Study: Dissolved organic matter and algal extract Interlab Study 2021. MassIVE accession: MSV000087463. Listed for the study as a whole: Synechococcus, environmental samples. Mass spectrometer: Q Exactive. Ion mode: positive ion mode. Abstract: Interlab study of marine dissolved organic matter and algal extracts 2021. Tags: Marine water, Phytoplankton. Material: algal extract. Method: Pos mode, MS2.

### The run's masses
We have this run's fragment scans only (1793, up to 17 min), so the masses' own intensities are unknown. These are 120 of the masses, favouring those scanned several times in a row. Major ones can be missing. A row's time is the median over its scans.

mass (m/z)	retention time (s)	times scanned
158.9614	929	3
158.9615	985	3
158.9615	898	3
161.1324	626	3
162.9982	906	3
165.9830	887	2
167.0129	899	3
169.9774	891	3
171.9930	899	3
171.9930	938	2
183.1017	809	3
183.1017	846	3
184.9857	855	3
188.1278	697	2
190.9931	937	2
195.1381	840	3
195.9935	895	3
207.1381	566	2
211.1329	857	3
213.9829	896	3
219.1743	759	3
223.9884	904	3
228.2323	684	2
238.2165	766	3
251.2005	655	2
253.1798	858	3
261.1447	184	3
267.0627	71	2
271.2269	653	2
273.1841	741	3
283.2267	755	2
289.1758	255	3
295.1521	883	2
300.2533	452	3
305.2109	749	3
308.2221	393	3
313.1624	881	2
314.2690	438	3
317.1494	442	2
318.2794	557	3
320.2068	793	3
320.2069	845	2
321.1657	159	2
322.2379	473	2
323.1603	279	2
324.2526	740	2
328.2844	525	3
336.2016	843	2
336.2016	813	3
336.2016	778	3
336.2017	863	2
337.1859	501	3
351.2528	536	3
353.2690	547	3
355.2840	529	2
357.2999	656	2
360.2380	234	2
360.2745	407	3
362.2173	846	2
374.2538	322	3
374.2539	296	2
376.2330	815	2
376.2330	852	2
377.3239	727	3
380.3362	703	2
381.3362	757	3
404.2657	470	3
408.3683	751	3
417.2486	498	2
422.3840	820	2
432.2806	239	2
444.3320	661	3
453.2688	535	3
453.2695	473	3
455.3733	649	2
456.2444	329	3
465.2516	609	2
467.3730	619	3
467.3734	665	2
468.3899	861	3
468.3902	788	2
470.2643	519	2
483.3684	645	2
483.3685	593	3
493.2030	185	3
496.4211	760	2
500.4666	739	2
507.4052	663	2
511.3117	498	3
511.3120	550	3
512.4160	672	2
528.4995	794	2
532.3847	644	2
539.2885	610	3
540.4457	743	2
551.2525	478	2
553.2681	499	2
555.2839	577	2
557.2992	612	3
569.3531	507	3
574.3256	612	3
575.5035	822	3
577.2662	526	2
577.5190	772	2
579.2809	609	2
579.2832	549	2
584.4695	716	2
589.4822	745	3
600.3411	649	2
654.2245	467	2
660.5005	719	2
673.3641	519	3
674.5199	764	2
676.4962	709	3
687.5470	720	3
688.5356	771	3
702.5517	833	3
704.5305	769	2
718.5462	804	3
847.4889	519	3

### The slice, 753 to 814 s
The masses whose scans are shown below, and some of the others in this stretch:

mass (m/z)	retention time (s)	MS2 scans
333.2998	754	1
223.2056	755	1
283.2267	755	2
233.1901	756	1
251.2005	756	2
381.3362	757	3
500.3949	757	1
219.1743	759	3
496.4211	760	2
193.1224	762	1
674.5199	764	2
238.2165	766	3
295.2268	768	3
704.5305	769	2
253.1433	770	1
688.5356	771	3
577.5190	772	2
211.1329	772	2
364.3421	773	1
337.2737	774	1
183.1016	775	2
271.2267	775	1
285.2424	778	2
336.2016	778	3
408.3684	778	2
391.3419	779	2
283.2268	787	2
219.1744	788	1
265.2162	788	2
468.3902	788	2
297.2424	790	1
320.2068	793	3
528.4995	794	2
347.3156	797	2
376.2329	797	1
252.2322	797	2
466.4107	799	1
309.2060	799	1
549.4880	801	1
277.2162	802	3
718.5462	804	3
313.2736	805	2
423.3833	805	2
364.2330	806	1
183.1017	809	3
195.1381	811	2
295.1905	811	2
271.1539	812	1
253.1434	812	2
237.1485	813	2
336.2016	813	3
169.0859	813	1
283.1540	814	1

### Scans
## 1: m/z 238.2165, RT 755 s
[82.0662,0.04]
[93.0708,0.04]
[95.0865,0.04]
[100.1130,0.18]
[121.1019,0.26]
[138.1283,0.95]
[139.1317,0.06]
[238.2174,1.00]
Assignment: The ion is C15H28NO+.
Peak assignments: m/z 82.0662 C5H8N+ | m/z 93.0708 C7H9+ | m/z 95.0865 C7H11+ | m/z 100.1130 C6H14N+ | m/z 138.1283 C9H16N+ | m/z 238.2174 C15H28NO+ (precursor)

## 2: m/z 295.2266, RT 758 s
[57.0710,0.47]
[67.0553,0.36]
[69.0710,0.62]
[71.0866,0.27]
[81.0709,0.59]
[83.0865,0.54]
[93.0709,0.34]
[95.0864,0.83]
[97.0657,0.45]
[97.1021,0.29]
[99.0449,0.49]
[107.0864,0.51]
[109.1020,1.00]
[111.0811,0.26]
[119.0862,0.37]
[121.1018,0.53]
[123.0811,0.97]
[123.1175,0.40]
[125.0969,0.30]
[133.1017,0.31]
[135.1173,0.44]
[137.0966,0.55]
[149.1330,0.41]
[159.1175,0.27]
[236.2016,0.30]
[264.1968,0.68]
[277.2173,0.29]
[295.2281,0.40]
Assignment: The ion is C18H31O3+.
Peak assignments: m/z 57.0710 C4H9+ | m/z 67.0553 C5H7+ | m/z 69.0710 C5H9+ | m/z 71.0866 C5H11+ | m/z 81.0709 C6H9+ | m/z 83.0865 C6H11+ | m/z 93.0709 C7H9+ | m/z 95.0864 C7H11+ | m/z 97.0657 C6H9O+ | m/z 97.1021 C7H13+ | m/z 99.0449 C5H7O2+ | m/z 107.0864 C8H11+ | m/z 109.1020 C8H13+ | m/z 111.0811 C7H11O+ | m/z 119.0862 C9H11+ | m/z 149.1330 C11H17+ | m/z 159.1175 C12H15+ | m/z 277.2173 C18H29O2+ (loss of H2O) | m/z 295.2281 C18H31O3+ (precursor)

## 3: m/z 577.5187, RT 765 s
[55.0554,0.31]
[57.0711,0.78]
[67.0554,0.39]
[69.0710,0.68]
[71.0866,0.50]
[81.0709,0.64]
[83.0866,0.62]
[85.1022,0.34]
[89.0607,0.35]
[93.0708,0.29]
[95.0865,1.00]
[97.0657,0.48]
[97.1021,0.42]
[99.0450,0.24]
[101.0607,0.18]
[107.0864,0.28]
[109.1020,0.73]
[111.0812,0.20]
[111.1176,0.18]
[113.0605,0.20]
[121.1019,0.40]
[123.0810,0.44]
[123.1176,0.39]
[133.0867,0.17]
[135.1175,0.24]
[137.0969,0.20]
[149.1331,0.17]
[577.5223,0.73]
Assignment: The ion is C37H69O4+.
Peak assignments: m/z 55.0554 C4H7+ | m/z 57.0711 C4H9+ | m/z 67.0554 C5H7+ | m/z 69.0710 C5H9+ | m/z 71.0866 C5H11+ | m/z 81.0709 C6H9+ | m/z 83.0866 C6H11+ | m/z 85.1022 C6H13+ | m/z 93.0708 C7H9+ | m/z 95.0865 C7H11+ | m/z 97.0657 C6H9O+ | m/z 97.1021 C7H13+ | m/z 99.0450 C5H7O2+ | m/z 101.0607 C5H9O2+ | m/z 107.0864 C8H11+ | m/z 109.1020 C8H13+ | m/z 111.0812 C7H11O+ | m/z 111.1176 C8H15+ | m/z 113.0605 C6H9O2+ | m/z 149.1331 C11H17+ | m/z 577.5223 C37H69O4+ (precursor)

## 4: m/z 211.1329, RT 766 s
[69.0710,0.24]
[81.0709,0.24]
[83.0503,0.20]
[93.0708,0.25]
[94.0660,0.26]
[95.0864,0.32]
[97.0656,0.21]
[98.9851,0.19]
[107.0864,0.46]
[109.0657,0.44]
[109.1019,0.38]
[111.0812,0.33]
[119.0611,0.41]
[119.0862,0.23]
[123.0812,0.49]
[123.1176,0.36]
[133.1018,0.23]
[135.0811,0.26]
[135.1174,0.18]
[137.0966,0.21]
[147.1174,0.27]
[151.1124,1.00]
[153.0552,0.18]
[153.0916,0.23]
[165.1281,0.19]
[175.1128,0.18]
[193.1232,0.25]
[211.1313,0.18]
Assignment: Likely formula C12H18O3 ([M+H]+, ion C12H19O3+).
Peak assignments: m/z 69.0710 C5H9+ | m/z 81.0709 C6H9+ | m/z 83.0503 C5H7O+ | m/z 93.0708 C7H9+ | m/z 95.0864 C7H11+ | m/z 97.0656 C6H9O+ | m/z 107.0864 C8H11+ | m/z 109.0657 C7H9O+ | m/z 109.1019 C8H13+ | m/z 111.0812 C7H11O+ | m/z 119.0862 C9H11+ (loss of C3H8O3) | m/z 135.0811 C9H11O+ (loss of C3H8O2) | m/z 147.1174 C11H15+ (loss of CH2O2 + H2O) | m/z 151.1124 C10H15O+ (loss of C2H4O2) | m/z 153.0552 C8H9O3+ (loss of C4H10) | m/z 153.0916 C9H13O2+ (loss of C3H6O) | m/z 165.1281 C11H17O+ (loss of CH2O2) | m/z 175.1128 C12H15O+ (loss of 2 H2O) | m/z 193.1232 C12H17O2+ (loss of H2O)

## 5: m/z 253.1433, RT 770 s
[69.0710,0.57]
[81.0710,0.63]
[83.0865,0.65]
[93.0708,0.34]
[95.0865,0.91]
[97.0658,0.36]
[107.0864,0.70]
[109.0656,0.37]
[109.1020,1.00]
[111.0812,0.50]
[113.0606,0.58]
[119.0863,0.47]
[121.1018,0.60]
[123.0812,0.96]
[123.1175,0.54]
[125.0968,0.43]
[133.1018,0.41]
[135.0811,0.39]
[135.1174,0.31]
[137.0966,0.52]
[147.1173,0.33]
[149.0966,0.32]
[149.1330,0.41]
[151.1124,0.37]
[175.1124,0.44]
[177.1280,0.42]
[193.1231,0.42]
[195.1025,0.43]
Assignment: The ion is C14H21O4+.
Peak assignments: m/z 69.0710 C5H9+ | m/z 81.0710 C6H9+ | m/z 83.0865 C6H11+ | m/z 93.0708 C7H9+ | m/z 95.0865 C7H11+ | m/z 97.0658 C6H9O+ | m/z 107.0864 C8H11+ | m/z 109.0656 C7H9O+ | m/z 109.1020 C8H13+ | m/z 111.0812 C7H11O+ | m/z 113.0606 C6H9O2+ | m/z 119.0863 C9H11+ | m/z 135.0811 C9H11O+ | m/z 147.1173 C11H15+ | m/z 149.0966 C10H13O+ | m/z 149.1330 C11H17+ | m/z 151.1124 C10H15O+ | m/z 175.1124 C12H15O+ (loss of C2H6O3) | m/z 177.1280 C12H17O+ (loss of C2H4O3) | m/z 193.1231 C12H17O2+ (loss of C2H4O2) | m/z 195.1025 C11H15O3+ (loss of C3H6O)

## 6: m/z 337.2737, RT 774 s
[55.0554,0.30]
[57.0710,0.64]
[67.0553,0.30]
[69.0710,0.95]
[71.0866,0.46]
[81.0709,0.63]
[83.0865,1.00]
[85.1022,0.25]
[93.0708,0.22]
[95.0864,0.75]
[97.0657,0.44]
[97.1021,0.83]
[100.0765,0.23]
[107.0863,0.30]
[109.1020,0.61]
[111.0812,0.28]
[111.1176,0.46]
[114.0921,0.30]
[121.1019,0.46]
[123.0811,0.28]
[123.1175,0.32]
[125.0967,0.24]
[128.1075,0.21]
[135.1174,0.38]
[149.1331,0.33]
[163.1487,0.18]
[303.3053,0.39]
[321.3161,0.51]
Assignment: The ion is C21H37O3+.
Peak assignments: m/z 55.0554 C4H7+ | m/z 57.0710 C4H9+ | m/z 67.0553 C5H7+ | m/z 69.0710 C5H9+ | m/z 71.0866 C5H11+ | m/z 81.0709 C6H9+ | m/z 83.0865 C6H11+ | m/z 85.1022 C6H13+ | m/z 93.0708 C7H9+ | m/z 95.0864 C7H11+ | m/z 97.0657 C6H9O+ | m/z 97.1021 C7H13+ | m/z 107.0863 C8H11+ | m/z 109.1020 C8H13+ | m/z 111.0812 C7H11O+ | m/z 111.1176 C8H15+ | m/z 149.1331 C11H17+ | m/z 163.1487 C12H19+

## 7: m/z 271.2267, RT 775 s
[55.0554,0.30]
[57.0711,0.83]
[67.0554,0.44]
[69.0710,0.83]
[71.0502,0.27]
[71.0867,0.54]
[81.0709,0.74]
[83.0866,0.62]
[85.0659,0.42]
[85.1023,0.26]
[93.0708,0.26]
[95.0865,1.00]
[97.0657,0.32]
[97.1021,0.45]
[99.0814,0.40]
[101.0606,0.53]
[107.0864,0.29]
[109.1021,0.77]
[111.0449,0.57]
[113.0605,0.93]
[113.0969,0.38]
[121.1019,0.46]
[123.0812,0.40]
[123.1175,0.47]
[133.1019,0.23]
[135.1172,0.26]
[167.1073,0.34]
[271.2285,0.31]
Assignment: The ion is C16H31O3+.
Peak assignments: m/z 55.0554 C4H7+ | m/z 57.0711 C4H9+ | m/z 67.0554 C5H7+ | m/z 69.0710 C5H9+ | m/z 71.0502 C4H7O+ | m/z 71.0867 C5H11+ | m/z 81.0709 C6H9+ | m/z 83.0866 C6H11+ | m/z 85.0659 C5H9O+ | m/z 85.1023 C6H13+ | m/z 93.0708 C7H9+ | m/z 95.0865 C7H11+ | m/z 97.0657 C6H9O+ | m/z 97.1021 C7H13+ | m/z 99.0814 C6H11O+ | m/z 101.0606 C5H9O2+ | m/z 107.0864 C8H11+ | m/z 109.1021 C8H13+ | m/z 111.0449 C6H7O2+ | m/z 113.0605 C6H9O2+ | m/z 113.0969 C7H13O+ | m/z 271.2285 C16H31O3+ (precursor)

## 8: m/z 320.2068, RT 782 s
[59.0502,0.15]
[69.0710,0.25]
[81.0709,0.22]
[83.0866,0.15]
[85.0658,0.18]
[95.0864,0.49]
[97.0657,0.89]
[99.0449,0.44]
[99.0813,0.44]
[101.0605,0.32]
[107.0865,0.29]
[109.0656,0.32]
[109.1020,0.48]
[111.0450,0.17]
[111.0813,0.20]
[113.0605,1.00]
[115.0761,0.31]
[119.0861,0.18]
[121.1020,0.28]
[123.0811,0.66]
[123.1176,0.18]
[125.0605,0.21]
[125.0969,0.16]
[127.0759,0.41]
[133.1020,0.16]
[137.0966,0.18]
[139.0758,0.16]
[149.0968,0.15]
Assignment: Likely formula C15H26O6 ([M+NH4]+, ion C15H30NO6+).
Peak assignments: m/z 59.0502 C3H7O+ | m/z 69.0710 C5H9+ | m/z 81.0709 C6H9+ | m/z 83.0866 C6H11+ | m/z 85.0658 C5H9O+ | m/z 95.0864 C7H11+ | m/z 97.0657 C6H9O+ | m/z 99.0449 C5H7O2+ | m/z 99.0813 C6H11O+ | m/z 101.0605 C5H9O2+ | m/z 107.0865 C8H11+ | m/z 109.0656 C7H9O+ | m/z 109.1020 C8H13+ | m/z 111.0450 C6H7O2+ | m/z 111.0813 C7H11O+ | m/z 113.0605 C6H9O2+ | m/z 115.0761 C6H11O2+ | m/z 119.0861 C9H11+ | m/z 125.0605 C7H9O2+ | m/z 127.0759 C7H11O2+ | m/z 139.0758 C8H11O2+ | m/z 149.0968 C10H13O+
Structure candidates for C15H26O6 [M+NH4]+, most likely first: CC1(C)OCC(C2OC(C)(C)OC2C2COC(C)(C)O2)O1, p=11% | none of these, p=89%

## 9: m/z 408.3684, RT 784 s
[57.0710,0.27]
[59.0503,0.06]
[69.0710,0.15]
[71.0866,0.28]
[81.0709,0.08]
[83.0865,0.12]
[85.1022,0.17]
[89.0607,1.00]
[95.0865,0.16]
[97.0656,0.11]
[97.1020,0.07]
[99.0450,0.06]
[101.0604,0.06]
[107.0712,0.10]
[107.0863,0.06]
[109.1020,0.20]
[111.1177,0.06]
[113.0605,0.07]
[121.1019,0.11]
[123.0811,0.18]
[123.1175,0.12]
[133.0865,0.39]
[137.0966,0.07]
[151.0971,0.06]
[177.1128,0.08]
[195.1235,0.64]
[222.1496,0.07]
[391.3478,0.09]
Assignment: Likely formula C22H46O5 ([M+NH4]+, ion C22H50NO5+).
Peak assignments: m/z 57.0710 C4H9+ | m/z 59.0503 C3H7O+ | m/z 69.0710 C5H9+ | m/z 71.0866 C5H11+ | m/z 81.0709 C6H9+ | m/z 83.0865 C6H11+ | m/z 85.1022 C6H13+ | m/z 95.0865 C7H11+ | m/z 97.0656 C6H9O+ | m/z 97.1020 C7H13+ | m/z 99.0450 C5H7O2+ | m/z 101.0604 C5H9O2+ | m/z 107.0712 C4H11O3+ | m/z 107.0863 C8H11+ | m/z 109.1020 C8H13+ | m/z 111.1177 C8H15+ | m/z 113.0605 C6H9O2+ | m/z 151.0971 C6H15O4+ | m/z 195.1235 C8H19O5+
Structure candidates for C22H46O5 [M+NH4]+, most likely first: 2-[2-[2-(2-tetradecoxyethoxy)ethoxy]ethoxy]ethanol, CCCCCCCCCCCCCCOCCOCCOCCOCCO, p=44% | none of these, p=56%

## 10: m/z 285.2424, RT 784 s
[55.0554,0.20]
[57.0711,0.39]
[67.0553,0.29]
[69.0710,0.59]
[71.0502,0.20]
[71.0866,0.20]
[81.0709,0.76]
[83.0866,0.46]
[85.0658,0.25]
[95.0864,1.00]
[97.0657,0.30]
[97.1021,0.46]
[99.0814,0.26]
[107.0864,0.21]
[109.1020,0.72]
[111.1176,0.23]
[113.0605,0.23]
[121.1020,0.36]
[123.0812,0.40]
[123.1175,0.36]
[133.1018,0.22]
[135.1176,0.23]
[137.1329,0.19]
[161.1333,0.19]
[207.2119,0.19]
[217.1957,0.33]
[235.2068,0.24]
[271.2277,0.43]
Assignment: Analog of Methyl 12-hydroxyoctadecanoate (CCCCCCC(O)CCCCCCCCCCC(=O)OC); mass difference -30.0470, -C2H6. 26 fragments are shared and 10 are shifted. So [M+H]+ of C17H32O3. The scaffold is a hypothesis.
Peak assignments: m/z 55.0554 C4H7+ | m/z 57.0711 C4H9+ | m/z 67.0553 C5H7+ | m/z 69.0710 C5H9+ | m/z 71.0502 C4H7O+ | m/z 71.0866 C5H11+ | m/z 81.0709 C6H9+ | m/z 83.0866 C6H11+ | m/z 85.0658 C5H9O+ | m/z 95.0864 C7H11+ | m/z 97.0657 C6H9O+ | m/z 97.1021 C7H13+ | m/z 107.0864 C8H11+ | m/z 109.1020 C8H13+ | m/z 111.1176 C8H15+ | m/z 137.1329 C10H17+ | m/z 217.1957 C16H25+ | m/z 235.2068 C16H27O+

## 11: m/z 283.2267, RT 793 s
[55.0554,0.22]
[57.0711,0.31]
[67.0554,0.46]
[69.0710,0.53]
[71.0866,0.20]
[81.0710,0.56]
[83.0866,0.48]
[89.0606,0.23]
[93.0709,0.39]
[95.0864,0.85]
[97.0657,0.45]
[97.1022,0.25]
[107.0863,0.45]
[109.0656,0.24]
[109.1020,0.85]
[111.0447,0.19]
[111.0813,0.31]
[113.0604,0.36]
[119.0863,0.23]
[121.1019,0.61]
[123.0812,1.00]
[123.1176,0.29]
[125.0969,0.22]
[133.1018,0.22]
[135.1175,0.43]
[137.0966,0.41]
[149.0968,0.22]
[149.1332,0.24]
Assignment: The ion is C17H31O3+.
Peak assignments: m/z 55.0554 C4H7+ | m/z 57.0711 C4H9+ | m/z 67.0554 C5H7+ | m/z 69.0710 C5H9+ | m/z 71.0866 C5H11+ | m/z 81.0710 C6H9+ | m/z 83.0866 C6H11+ | m/z 93.0709 C7H9+ | m/z 95.0864 C7H11+ | m/z 97.0657 C6H9O+ | m/z 97.1022 C7H13+ | m/z 107.0863 C8H11+ | m/z 109.0656 C7H9O+ | m/z 109.1020 C8H13+ | m/z 111.0447 C6H7O2+ | m/z 111.0813 C7H11O+ | m/z 113.0604 C6H9O2+ | m/z 119.0863 C9H11+ | m/z 149.0968 C10H13O+ | m/z 149.1332 C11H17+

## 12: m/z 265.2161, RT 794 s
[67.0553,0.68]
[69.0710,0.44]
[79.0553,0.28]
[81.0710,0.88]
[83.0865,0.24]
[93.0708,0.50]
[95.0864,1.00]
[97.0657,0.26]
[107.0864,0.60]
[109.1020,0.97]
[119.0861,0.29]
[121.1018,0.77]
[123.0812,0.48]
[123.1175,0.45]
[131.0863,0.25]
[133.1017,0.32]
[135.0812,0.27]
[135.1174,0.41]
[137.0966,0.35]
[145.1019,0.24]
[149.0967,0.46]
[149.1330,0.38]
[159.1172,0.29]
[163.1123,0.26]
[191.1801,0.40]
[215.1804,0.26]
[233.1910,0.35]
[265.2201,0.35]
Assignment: The ion is C17H29O2+. Likely class: Fatty Acyls.
Peak assignments: m/z 67.0553 C5H7+ | m/z 69.0710 C5H9+ | m/z 79.0553 C6H7+ | m/z 81.0710 C6H9+ | m/z 83.0865 C6H11+ | m/z 93.0708 C7H9+ | m/z 95.0864 C7H11+ | m/z 97.0657 C6H9O+ | m/z 107.0864 C8H11+ | m/z 109.1020 C8H13+ | m/z 119.0861 C9H11+ | m/z 131.0863 C10H11+ | m/z 135.0812 C9H11O+ | m/z 145.1019 C11H13+ | m/z 149.0967 C10H13O+ | m/z 149.1330 C11H17+ | m/z 163.1123 C11H15O+ | m/z 191.1801 C14H23+ (loss of C3H6O2) | m/z 215.1804 C16H23+ | m/z 233.1910 C16H25O+ (loss of CH4O) | m/z 265.2201 C17H29O2+ (precursor)

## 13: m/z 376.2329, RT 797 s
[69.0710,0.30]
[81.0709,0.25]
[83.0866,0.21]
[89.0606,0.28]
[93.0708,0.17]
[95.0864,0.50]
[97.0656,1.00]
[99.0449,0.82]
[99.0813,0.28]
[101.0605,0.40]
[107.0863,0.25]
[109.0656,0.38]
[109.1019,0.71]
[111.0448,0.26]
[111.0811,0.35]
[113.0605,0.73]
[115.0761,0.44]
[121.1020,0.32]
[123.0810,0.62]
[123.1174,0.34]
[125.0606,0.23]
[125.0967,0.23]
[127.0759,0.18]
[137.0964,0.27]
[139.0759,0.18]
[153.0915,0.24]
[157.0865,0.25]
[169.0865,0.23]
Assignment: Likely formula C18H30O7 ([M+NH4]+, ion C18H34NO7+).
Peak assignments: m/z 69.0710 C5H9+ | m/z 81.0709 C6H9+ | m/z 83.0866 C6H11+ | m/z 89.0606 C4H9O2+ | m/z 93.0708 C7H9+ | m/z 95.0864 C7H11+ | m/z 97.0656 C6H9O+ | m/z 99.0449 C5H7O2+ | m/z 99.0813 C6H11O+ | m/z 101.0605 C5H9O2+ | m/z 107.0863 C8H11+ | m/z 109.0656 C7H9O+ | m/z 109.1019 C8H13+ | m/z 111.0448 C6H7O2+ | m/z 111.0811 C7H11O+ | m/z 113.0605 C6H9O2+ | m/z 115.0761 C6H11O2+ | m/z 125.0606 C7H9O2+ | m/z 127.0759 C7H11O2+ | m/z 139.0759 C8H11O2+ | m/z 153.0915 C9H13O2+ | m/z 157.0865 C8H13O3+ | m/z 169.0865 C9H13O3+

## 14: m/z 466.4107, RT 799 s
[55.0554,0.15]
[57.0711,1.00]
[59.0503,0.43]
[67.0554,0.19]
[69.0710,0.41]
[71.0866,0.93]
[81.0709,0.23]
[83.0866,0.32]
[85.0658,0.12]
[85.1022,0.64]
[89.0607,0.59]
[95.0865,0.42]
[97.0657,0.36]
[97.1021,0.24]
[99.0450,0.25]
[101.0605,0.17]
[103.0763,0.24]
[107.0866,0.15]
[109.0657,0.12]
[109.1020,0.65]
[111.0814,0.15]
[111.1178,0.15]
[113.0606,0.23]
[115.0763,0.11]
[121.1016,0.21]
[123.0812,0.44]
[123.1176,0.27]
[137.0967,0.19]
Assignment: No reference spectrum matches. Formula: undetermined. Small ions: 115.0763 C6H11O2+, 113.0606 C6H9O2+, 111.1178 C8H15+, 111.0814 C7H11O+, 109.1020 C8H13+, 109.0657 C7H9O+, 107.0866 C8H11+, 103.0763 C5H11O2+, 101.0605 C5H9O2+, 99.0450 C5H7O2+, 97.1021 C7H13+, 97.0657 C6H9O+, 95.0865 C7H11+, 89.0607 C4H9O2+, 85.1022 C6H13+, 85.0658 C5H9O+, 83.0866 C6H11+, 81.0709 C6H9+, 71.0866 C5H11+, 69.0710 C5H9+. Possible markers: 89.0607 (polyethylene glycol unit).

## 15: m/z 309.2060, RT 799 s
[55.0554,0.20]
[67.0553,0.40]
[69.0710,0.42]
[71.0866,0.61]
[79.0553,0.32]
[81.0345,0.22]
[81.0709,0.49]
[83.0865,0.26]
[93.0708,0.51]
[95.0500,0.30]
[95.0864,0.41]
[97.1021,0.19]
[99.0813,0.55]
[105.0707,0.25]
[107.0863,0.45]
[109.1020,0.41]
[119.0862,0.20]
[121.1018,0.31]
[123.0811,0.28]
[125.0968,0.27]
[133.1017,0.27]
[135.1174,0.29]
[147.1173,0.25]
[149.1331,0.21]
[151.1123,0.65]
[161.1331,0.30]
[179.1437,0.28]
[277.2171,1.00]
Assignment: The ion is C18H29O4+. This scan alone may not settle the call.
Peak assignments: m/z 55.0554 C4H7+ | m/z 67.0553 C5H7+ | m/z 69.0710 C5H9+ | m/z 71.0866 C5H11+ | m/z 79.0553 C6H7+ | m/z 81.0345 C5H5O+ | m/z 81.0709 C6H9+ | m/z 83.0865 C6H11+ | m/z 93.0708 C7H9+ | m/z 95.0500 C6H7O+ | m/z 95.0864 C7H11+ | m/z 97.1021 C7H13+ | m/z 99.0813 C6H11O+ | m/z 105.0707 C8H9+ | m/z 107.0863 C8H11+ | m/z 109.1020 C8H13+ | m/z 119.0862 C9H11+ | m/z 147.1173 C11H15+ | m/z 149.1331 C11H17+ | m/z 151.1123 C10H15O+ | m/z 161.1331 C12H17+ | m/z 179.1437 C12H19O+

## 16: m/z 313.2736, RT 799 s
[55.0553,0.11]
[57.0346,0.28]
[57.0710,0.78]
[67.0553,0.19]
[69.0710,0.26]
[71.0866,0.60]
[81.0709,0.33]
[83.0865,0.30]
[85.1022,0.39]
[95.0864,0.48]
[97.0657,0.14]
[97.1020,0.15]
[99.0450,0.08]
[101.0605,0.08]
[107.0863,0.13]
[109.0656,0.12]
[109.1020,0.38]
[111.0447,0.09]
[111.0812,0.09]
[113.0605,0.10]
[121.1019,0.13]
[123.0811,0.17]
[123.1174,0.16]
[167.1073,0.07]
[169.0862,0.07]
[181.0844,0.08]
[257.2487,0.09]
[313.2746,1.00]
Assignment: The ion is C19H37O3+. Likely class: Glycerolipids.
Peak assignments: m/z 55.0553 C4H7+ | m/z 57.0346 C3H5O+ | m/z 57.0710 C4H9+ | m/z 67.0553 C5H7+ | m/z 69.0710 C5H9+ | m/z 71.0866 C5H11+ | m/z 81.0709 C6H9+ | m/z 83.0865 C6H11+ | m/z 85.1022 C6H13+ | m/z 95.0864 C7H11+ | m/z 97.0657 C6H9O+ | m/z 97.1020 C7H13+ | m/z 99.0450 C5H7O2+ | m/z 101.0605 C5H9O2+ | m/z 107.0863 C8H11+ | m/z 109.0656 C7H9O+ | m/z 109.1020 C8H13+ | m/z 111.0447 C6H7O2+ | m/z 111.0812 C7H11O+ | m/z 113.0605 C6H9O2+ | m/z 167.1073 C10H15O2+ | m/z 257.2487 C16H33O2+ (loss of C3H4O) | m/z 313.2746 C19H37O3+ (precursor)

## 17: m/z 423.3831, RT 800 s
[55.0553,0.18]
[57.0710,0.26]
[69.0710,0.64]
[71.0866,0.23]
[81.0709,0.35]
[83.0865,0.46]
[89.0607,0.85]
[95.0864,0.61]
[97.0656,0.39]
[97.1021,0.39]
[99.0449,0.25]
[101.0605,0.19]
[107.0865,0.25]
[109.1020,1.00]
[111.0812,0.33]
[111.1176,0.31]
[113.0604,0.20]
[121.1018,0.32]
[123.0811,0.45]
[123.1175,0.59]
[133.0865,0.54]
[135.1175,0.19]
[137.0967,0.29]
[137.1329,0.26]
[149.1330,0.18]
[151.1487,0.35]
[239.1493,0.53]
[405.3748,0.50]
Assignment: Likely formula C27H50O3 ([M+H]+, ion C27H51O3+).
Peak assignments: m/z 55.0553 C4H7+ | m/z 57.0710 C4H9+ | m/z 69.0710 C5H9+ | m/z 71.0866 C5H11+ | m/z 81.0709 C6H9+ | m/z 83.0865 C6H11+ | m/z 95.0864 C7H11+ | m/z 97.0656 C6H9O+ | m/z 97.1021 C7H13+ | m/z 99.0449 C5H7O2+ | m/z 101.0605 C5H9O2+ | m/z 107.0865 C8H11+ | m/z 109.1020 C8H13+ | m/z 111.0812 C7H11O+ | m/z 111.1176 C8H15+ | m/z 113.0604 C6H9O2+ | m/z 137.1329 C10H17+ | m/z 149.1330 C11H17+ | m/z 151.1487 C11H19+ | m/z 405.3748 C27H49O2+ (loss of H2O)

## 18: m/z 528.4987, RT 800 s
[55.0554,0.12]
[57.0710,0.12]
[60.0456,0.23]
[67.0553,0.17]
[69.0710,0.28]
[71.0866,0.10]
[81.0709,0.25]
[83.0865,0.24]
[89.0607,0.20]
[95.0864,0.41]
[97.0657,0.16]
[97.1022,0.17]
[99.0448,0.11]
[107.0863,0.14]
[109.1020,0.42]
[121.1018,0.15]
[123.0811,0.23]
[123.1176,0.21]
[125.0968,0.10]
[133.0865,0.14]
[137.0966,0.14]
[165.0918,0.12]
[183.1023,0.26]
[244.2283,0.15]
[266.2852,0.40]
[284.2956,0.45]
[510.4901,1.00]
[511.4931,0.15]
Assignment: The ion is C32H66NO4+.
Peak assignments: m/z 55.0554 C4H7+ | m/z 57.0710 C4H9+ | m/z 60.0456 C2H6NO+ | m/z 67.0553 C5H7+ | m/z 69.0710 C5H9+ | m/z 71.0866 C5H11+ | m/z 81.0709 C6H9+ | m/z 83.0865 C6H11+ | m/z 95.0864 C7H11+ | m/z 97.0657 C6H9O+ | m/z 97.1022 C7H13+ | m/z 99.0448 C5H7O2+ | m/z 107.0863 C8H11+ | m/z 109.1020 C8H13+ | m/z 165.0918 C10H13O2+ | m/z 183.1023 C10H15O3+ | m/z 244.2283 C14H30NO2+ | m/z 266.2852 C18H36N+ | m/z 284.2956 C18H38NO+ | m/z 510.4901 C32H64NO3+ (loss of H2O)

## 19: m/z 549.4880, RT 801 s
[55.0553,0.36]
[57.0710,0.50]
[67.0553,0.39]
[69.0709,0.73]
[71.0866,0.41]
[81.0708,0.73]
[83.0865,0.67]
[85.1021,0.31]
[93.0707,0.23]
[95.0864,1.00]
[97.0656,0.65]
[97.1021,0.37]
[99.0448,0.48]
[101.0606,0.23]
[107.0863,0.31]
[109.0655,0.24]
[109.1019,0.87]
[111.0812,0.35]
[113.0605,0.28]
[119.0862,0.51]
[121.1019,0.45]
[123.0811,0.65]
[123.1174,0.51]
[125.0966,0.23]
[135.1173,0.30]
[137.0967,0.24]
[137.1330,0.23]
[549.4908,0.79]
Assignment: The ion is C35H65O4+. Likely class: Glycerolipids.
Peak assignments: m/z 55.0553 C4H7+ | m/z 57.0710 C4H9+ | m/z 67.0553 C5H7+ | m/z 69.0709 C5H9+ | m/z 71.0866 C5H11+ | m/z 81.0708 C6H9+ | m/z 83.0865 C6H11+ | m/z 85.1021 C6H13+ | m/z 93.0707 C7H9+ | m/z 95.0864 C7H11+ | m/z 97.0656 C6H9O+ | m/z 97.1021 C7H13+ | m/z 99.0448 C5H7O2+ | m/z 101.0606 C5H9O2+ | m/z 107.0863 C8H11+ | m/z 109.0655 C7H9O+ | m/z 109.1019 C8H13+ | m/z 111.0812 C7H11O+ | m/z 113.0605 C6H9O2+ | m/z 119.0862 C9H11+ | m/z 137.1330 C10H17+ | m/z 549.4908 C35H65O4+ (precursor)

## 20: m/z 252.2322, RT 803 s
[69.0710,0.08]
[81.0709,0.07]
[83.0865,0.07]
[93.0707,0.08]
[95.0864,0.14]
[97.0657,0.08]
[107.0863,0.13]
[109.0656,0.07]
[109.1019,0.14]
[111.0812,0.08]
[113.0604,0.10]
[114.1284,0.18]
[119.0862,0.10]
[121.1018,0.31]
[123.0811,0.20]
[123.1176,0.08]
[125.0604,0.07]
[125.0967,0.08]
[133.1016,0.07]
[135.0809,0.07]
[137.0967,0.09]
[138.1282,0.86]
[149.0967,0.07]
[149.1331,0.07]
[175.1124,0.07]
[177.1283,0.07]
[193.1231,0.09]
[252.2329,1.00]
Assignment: Likely formula C16H29NO ([M+H]+, ion C16H30NO+).
Peak assignments: m/z 69.0710 C5H9+ | m/z 81.0709 C6H9+ | m/z 83.0865 C6H11+ | m/z 93.0707 C7H9+ | m/z 95.0864 C7H11+ | m/z 97.0657 C6H9O+ | m/z 107.0863 C8H11+ | m/z 109.0656 C7H9O+ | m/z 109.1019 C8H13+ | m/z 111.0812 C7H11O+ | m/z 114.1284 C7H16N+ | m/z 119.0862 C9H11+ | m/z 135.0809 C9H11O+ | m/z 138.1282 C9H16N+ | m/z 149.1331 C11H17+ | m/z 252.2329 C16H30NO+ (precursor)

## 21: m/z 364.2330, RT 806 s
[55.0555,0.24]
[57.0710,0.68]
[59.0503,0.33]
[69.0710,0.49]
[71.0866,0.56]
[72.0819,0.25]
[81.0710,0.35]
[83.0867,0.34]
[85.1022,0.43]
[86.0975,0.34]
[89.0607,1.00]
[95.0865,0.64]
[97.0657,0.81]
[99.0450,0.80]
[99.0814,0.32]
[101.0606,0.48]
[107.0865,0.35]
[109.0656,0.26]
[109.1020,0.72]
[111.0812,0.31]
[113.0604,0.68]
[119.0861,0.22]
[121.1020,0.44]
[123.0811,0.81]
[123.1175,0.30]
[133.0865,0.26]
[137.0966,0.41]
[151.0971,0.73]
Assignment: The ion is C17H34NO7+.
Peak assignments: m/z 55.0555 C4H7+ | m/z 57.0710 C4H9+ | m/z 59.0503 C3H7O+ | m/z 69.0710 C5H9+ | m/z 71.0866 C5H11+ | m/z 81.0710 C6H9+ | m/z 83.0867 C6H11+ | m/z 85.1022 C6H13+ | m/z 89.0607 C4H9O2+ | m/z 95.0865 C7H11+ | m/z 97.0657 C6H9O+ | m/z 99.0450 C5H7O2+ | m/z 99.0814 C6H11O+ | m/z 101.0606 C5H9O2+ | m/z 107.0865 C8H11+ | m/z 109.0656 C7H9O+ | m/z 109.1020 C8H13+ | m/z 111.0812 C7H11O+ | m/z 113.0604 C6H9O2+ | m/z 119.0861 C9H11+ | m/z 151.0971 C6H15O4+

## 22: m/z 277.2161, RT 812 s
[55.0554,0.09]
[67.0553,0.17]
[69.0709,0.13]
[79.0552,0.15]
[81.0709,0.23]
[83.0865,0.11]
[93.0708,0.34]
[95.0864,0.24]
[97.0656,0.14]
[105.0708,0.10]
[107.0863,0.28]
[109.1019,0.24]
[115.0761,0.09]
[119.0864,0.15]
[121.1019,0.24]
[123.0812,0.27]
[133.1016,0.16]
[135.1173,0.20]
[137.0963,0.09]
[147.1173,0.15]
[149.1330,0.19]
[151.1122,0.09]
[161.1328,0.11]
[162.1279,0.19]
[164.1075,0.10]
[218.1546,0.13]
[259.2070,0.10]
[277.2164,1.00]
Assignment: [M+H]+ of C18H28O2. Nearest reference: FA 18:4; the fit is partial. Double-bond position and branching are not determined.
Peak assignments: m/z 55.0554 C4H7+ | m/z 67.0553 C5H7+ | m/z 69.0709 C5H9+ | m/z 79.0552 C6H7+ | m/z 81.0709 C6H9+ | m/z 83.0865 C6H11+ | m/z 93.0708 C7H9+ | m/z 95.0864 C7H11+ | m/z 97.0656 C6H9O+ | m/z 105.0708 C8H9+ | m/z 107.0863 C8H11+ | m/z 109.1019 C8H13+ | m/z 119.0864 C9H11+ | m/z 147.1173 C11H15+ | m/z 149.1330 C11H17+ | m/z 151.1122 C10H15O+ | m/z 161.1328 C12H17+ | m/z 259.2070 C18H27O+ (loss of H2O) | m/z 277.2164 C18H29O2+ (precursor)

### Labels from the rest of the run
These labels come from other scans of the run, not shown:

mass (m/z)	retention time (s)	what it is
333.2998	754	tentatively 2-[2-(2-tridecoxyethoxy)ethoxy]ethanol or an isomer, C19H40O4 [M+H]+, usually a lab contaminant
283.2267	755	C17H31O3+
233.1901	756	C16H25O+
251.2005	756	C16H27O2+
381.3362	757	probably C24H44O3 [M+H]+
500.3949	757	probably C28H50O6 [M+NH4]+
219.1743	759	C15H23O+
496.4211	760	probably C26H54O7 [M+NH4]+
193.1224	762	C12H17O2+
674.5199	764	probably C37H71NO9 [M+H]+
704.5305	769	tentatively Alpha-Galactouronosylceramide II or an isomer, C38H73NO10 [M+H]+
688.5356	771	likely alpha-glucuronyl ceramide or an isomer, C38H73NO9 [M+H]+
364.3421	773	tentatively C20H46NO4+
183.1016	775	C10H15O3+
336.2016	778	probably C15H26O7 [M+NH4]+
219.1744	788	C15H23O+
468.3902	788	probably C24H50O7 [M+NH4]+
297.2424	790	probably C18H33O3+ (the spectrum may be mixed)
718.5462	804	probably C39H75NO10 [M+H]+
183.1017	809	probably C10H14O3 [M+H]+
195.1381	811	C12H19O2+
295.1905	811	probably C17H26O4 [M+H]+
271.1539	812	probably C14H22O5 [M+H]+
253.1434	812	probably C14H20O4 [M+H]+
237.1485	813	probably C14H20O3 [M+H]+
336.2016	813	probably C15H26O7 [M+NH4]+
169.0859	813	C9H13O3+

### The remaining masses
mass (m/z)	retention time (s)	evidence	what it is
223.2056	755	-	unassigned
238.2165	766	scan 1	C15H28NO+
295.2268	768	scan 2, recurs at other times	C18H31O3+ (perhaps background, or a peak's tail)
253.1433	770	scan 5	C14H21O4+
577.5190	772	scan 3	C37H69O4+
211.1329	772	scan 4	probably C12H18O3 [M+H]+
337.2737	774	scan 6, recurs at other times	C21H37O3+ (perhaps background, or a peak's tail)
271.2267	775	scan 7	C16H31O3+
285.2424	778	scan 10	probably C17H32O3 [M+H]+
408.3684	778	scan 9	probably C22H46O5 [M+NH4]+
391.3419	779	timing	probably [M+H]+ of the molecule that gives 408.3684 (C22H46O5)
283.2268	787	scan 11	C17H31O3+
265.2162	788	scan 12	C17H29O2+
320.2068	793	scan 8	probably C15H26O6 [M+NH4]+
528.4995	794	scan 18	C32H66NO4+
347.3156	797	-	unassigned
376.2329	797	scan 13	probably C18H30O7 [M+NH4]+
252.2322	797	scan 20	probably C16H29NO [M+H]+
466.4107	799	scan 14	unassigned
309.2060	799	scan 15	probably C18H29O4+
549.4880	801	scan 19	C35H65O4+
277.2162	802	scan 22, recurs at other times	tentatively FA 18:4 or an isomer, C18H28O2 [M+H]+ (perhaps background, or a peak's tail)
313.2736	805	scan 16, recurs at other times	C19H37O3+ (perhaps background, or a peak's tail)
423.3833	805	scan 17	probably C27H50O3 [M+H]+
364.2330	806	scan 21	C17H34NO7+
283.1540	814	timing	probably [M+H-2H2O]+ of the molecule that gives 336.2016 (C15H26O7)

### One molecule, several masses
- At 778 s, 2 masses probably come from one molecule, C22H46O5: 408.3684 [M+NH4]+ and 391.3419 [M+H]+.
- At 813 s, 2 masses probably come from one molecule, C15H26O7: 336.2016 [M+NH4]+ and 283.1540 [M+H-2H2O]+.